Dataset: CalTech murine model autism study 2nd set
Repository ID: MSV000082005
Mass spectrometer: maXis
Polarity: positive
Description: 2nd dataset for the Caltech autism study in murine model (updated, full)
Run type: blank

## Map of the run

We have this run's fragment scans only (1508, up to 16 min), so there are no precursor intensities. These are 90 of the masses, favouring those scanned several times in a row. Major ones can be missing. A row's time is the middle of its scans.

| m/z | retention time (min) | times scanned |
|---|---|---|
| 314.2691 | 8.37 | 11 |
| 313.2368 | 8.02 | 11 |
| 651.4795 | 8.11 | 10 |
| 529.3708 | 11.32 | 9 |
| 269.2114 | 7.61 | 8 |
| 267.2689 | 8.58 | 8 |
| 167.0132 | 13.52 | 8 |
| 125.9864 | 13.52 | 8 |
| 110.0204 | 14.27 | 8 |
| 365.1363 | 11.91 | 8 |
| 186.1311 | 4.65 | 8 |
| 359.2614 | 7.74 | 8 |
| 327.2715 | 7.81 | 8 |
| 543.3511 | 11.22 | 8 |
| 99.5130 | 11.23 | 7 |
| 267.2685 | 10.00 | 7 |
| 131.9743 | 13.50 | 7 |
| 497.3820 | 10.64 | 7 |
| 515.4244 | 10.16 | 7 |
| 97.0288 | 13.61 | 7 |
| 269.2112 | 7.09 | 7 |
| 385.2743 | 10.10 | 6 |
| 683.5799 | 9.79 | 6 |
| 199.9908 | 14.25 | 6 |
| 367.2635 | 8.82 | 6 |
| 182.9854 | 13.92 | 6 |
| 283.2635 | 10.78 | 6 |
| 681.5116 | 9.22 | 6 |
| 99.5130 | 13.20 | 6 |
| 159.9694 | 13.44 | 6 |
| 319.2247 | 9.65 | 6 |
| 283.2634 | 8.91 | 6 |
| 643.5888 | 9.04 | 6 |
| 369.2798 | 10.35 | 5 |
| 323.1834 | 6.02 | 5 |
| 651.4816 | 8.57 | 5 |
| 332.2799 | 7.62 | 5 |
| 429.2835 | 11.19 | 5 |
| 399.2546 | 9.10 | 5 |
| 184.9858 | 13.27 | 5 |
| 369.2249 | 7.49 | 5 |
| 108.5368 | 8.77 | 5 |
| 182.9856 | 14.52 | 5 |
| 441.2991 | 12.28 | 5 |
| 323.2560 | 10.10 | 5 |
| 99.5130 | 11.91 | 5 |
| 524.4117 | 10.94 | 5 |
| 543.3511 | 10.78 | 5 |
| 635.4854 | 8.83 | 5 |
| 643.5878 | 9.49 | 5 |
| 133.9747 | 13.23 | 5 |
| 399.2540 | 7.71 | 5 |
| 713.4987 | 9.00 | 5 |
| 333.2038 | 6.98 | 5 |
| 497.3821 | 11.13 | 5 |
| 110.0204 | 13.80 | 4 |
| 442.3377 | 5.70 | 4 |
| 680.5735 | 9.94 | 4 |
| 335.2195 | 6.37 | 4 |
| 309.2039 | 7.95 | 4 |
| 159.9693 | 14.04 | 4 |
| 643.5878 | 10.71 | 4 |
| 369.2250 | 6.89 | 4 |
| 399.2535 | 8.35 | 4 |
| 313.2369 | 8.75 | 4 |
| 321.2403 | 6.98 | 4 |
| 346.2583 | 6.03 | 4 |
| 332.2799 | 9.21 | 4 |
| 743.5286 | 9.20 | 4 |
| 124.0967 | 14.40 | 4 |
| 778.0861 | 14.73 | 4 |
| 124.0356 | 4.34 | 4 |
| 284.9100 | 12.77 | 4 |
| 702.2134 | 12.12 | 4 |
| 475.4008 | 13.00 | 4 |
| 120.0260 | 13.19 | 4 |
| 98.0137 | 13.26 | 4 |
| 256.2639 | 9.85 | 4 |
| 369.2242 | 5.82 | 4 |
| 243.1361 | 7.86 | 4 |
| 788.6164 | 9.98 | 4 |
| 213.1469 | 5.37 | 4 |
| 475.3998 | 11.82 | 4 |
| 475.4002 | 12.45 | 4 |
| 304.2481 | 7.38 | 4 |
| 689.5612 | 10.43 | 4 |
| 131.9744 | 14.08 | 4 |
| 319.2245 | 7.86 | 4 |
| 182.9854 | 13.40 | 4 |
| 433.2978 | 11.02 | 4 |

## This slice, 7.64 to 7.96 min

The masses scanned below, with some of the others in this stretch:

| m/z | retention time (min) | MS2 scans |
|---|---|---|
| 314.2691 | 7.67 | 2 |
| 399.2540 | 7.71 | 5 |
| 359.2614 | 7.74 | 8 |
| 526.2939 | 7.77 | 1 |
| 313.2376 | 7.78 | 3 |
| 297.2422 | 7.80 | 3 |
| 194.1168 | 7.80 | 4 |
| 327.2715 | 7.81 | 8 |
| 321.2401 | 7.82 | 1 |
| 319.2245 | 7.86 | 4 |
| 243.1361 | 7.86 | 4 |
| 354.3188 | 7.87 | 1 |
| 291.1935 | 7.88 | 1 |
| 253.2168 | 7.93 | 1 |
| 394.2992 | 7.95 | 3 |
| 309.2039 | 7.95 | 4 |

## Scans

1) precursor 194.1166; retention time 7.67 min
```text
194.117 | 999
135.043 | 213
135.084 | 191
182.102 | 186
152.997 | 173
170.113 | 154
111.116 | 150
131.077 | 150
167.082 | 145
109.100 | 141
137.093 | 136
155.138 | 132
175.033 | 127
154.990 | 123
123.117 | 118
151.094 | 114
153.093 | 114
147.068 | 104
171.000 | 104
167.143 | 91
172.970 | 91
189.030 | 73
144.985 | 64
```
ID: Best ion formula, uncertain: C11H16NO2+. A better scan would help confirm this.

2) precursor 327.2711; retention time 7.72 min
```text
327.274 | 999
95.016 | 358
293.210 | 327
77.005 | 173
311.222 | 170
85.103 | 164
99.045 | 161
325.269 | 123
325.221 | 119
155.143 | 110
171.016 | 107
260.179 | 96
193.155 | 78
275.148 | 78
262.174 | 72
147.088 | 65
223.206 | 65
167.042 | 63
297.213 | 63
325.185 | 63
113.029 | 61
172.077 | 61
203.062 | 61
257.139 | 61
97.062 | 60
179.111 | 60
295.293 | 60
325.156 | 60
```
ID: Small ions: 99.045 C5H7O2+, 85.103 C6H13+. No confident formula. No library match.

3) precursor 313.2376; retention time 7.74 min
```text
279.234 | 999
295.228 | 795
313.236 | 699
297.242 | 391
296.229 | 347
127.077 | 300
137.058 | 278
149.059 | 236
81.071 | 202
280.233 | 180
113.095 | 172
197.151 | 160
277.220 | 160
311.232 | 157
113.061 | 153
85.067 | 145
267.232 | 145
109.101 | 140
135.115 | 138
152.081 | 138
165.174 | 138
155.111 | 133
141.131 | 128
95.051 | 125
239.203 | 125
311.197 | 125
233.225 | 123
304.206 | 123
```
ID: Composition C18H33O4+; not identified further.

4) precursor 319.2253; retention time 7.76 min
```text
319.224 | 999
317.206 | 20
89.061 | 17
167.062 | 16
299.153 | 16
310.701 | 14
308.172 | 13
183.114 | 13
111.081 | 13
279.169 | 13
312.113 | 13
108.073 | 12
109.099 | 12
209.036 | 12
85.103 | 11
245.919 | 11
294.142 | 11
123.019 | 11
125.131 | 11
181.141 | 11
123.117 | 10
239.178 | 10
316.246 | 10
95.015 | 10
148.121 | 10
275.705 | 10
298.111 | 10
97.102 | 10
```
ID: Composition C18H32NaO3+; not identified further. Another ion of the same compound would help confirm this.

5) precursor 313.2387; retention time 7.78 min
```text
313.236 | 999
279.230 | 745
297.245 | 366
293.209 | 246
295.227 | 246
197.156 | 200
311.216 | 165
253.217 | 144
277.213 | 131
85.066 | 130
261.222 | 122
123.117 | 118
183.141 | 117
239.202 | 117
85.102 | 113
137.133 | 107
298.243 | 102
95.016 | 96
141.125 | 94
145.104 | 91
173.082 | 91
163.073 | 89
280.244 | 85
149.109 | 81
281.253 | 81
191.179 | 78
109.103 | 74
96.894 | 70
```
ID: Best ion formula, uncertain: C18H33O4+.

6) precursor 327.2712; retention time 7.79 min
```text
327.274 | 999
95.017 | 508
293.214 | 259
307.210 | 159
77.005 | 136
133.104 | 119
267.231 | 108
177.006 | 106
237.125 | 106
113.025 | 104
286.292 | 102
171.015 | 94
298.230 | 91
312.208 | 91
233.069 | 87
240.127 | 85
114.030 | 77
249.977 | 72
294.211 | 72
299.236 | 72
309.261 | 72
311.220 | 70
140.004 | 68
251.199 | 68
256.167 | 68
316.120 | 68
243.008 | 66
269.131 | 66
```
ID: Precursor loses H2O to 309.261. No confident formula. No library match.

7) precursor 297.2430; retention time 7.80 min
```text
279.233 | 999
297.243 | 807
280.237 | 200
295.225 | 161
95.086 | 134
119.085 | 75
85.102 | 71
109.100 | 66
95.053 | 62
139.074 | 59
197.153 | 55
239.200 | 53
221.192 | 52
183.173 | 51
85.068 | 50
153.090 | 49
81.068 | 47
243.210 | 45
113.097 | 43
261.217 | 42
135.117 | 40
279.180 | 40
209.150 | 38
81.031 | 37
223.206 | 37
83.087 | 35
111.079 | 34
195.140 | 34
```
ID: Composition C18H33O3+; not identified further. A better scan would help confirm this.
Peak assignments: 297.243: precursor; 279.233: C18H31O2+ (H2O lost); 243.210: C18H27+ (3 H2O lost); 239.200: C15H27O2+ (C3H6O lost); 221.192: C15H25O+ (C3H8O2 lost); 197.153: C12H21O2+; 153.090: C9H13O2+; 135.117: C10H15+; 119.085: C9H11+; 113.097: C7H13O+; 95.086: C7H11+; 85.102: C6H13+

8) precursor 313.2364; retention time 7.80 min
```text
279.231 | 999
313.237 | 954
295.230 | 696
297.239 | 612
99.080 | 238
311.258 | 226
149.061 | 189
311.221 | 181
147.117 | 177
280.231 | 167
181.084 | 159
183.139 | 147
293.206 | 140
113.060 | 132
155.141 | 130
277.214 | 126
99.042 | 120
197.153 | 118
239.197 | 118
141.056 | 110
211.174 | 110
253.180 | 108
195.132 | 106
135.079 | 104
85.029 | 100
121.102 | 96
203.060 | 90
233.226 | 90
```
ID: Best ion formula, uncertain: C18H33O4+.

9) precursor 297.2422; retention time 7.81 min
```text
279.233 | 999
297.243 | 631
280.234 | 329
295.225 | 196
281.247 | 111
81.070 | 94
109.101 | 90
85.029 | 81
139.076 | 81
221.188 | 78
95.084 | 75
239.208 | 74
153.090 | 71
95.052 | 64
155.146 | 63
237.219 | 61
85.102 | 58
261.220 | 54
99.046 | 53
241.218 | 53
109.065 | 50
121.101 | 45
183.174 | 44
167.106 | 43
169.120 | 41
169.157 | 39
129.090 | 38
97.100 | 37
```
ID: C18H33O3+; most likely C18H32O3 as [M+H]+. No structure assigned.
Peak assignments: 297.243: precursor; 279.233: C18H31O2+ (H2O lost); 241.218: C15H29O2+ (C3H4O lost); 183.174: C12H23O+; 167.106: C10H15O2+; 153.090: C9H13O2+; 139.076: C8H11O2+; 121.101: C9H13+; 109.101: C8H13+; 109.065: C7H9O+; 85.102: C6H13+; 85.029: C4H5O2+; 81.070: C6H9+

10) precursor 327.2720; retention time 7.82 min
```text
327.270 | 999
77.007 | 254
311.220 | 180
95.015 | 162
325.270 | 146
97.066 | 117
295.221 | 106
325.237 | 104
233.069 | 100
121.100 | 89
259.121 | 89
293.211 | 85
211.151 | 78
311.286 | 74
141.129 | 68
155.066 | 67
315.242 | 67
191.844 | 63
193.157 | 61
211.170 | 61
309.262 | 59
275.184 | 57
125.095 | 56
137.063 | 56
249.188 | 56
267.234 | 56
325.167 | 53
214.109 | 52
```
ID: Precursor loses H2O to 309.262. Small ions: 141.129 C9H17O+, 97.066 C6H9O+. No confident formula. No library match.

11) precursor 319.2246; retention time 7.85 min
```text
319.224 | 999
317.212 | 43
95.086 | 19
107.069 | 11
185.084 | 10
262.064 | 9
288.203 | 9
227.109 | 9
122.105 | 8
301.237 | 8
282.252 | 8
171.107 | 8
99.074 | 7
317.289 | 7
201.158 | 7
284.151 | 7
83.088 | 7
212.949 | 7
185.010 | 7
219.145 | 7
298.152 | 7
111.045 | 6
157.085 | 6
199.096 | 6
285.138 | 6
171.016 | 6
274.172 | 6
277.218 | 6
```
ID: Composition C18H32NaO3+; not identified further. Another ion of the same compound would help confirm this.

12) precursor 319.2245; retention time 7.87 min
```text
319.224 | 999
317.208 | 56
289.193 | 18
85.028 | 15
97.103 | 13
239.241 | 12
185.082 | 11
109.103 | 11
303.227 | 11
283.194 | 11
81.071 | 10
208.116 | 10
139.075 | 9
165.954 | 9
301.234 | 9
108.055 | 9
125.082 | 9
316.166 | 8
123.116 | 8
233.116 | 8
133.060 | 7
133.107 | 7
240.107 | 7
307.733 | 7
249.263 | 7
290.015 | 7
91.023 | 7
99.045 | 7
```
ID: Composition C18H32NaO3+; not identified further. Another ion of the same compound would help confirm this.

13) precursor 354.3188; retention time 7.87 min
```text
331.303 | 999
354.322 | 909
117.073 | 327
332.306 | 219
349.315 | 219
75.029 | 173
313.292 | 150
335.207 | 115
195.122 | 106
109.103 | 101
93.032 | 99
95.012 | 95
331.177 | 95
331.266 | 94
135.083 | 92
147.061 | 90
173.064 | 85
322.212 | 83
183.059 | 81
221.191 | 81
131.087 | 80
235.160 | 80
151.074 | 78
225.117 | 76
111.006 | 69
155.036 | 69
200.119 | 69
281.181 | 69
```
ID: Small ions: 131.087 C10H11+, 95.012 C5H3O2+. No confident formula. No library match.

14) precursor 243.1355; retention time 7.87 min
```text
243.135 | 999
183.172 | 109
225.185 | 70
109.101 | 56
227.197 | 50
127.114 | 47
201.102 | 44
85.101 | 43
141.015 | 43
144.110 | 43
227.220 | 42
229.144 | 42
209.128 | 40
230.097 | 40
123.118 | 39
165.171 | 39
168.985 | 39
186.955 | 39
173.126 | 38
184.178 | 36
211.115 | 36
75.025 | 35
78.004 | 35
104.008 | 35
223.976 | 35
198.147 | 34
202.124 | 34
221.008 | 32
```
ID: Small ions: 123.118 C9H15+, 109.101 C8H13+, 85.101 C6H13+. No confident formula. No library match.

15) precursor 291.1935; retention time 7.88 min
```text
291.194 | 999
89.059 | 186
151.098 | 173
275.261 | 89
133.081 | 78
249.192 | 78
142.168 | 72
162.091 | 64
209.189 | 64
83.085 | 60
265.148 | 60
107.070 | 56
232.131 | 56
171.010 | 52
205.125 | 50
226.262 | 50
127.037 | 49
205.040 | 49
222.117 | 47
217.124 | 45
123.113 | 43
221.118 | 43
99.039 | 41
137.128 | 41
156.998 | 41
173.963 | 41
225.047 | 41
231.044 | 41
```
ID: Small ions: 107.070 C4H11O3+, 89.059 C4H9O2+, 83.085 C6H11+. Possible markers: 89.059 (polyethylene glycol unit). No confident formula. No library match.

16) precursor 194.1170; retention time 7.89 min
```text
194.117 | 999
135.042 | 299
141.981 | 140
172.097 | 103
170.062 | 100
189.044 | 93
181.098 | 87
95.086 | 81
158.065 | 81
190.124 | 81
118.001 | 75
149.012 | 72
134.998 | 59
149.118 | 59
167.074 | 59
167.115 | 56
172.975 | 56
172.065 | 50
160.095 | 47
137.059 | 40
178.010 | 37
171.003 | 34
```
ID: Composition C11H16NO2+; not identified further. A better scan would help confirm this.

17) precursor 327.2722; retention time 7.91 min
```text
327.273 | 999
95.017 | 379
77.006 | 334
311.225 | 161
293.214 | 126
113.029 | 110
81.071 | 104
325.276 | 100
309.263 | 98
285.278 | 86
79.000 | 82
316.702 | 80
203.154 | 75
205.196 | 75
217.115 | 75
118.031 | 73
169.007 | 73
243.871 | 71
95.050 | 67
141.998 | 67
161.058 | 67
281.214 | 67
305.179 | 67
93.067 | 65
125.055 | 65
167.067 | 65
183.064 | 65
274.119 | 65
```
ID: Precursor loses H2O to 309.263. Small ions: 81.071 C6H9+. No confident formula. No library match.

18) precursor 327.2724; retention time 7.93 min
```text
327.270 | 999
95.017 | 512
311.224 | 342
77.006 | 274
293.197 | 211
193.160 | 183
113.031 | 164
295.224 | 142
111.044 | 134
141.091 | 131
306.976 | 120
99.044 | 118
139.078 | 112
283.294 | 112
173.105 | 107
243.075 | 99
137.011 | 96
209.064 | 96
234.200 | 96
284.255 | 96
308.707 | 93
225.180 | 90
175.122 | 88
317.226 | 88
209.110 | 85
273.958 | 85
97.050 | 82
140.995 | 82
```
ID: Small ions: 97.050 C3H5N4+. No confident formula. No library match.

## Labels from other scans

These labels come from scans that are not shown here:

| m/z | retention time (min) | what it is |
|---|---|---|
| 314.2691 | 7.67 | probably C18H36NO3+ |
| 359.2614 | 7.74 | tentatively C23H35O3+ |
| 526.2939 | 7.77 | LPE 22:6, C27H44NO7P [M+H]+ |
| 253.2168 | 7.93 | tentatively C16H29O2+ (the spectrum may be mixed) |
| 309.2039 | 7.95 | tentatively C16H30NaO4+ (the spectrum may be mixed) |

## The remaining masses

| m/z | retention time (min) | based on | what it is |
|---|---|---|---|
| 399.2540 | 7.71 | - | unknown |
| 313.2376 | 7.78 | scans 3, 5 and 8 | probably C18H33O4+ |
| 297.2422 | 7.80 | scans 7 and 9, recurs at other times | probably C18H32O3 [M+H]+ (perhaps background, or a peak's tail) |
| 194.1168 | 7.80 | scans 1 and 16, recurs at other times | tentatively C11H16NO2+ (perhaps background, or a peak's tail) |
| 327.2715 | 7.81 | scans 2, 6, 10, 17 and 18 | unknown |
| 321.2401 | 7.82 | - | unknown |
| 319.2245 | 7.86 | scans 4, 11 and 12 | probably C18H32NaO3+ |
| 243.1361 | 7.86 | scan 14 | unknown |
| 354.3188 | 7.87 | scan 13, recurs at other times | unknown (perhaps background, or a peak's tail) |
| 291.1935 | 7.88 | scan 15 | unknown |
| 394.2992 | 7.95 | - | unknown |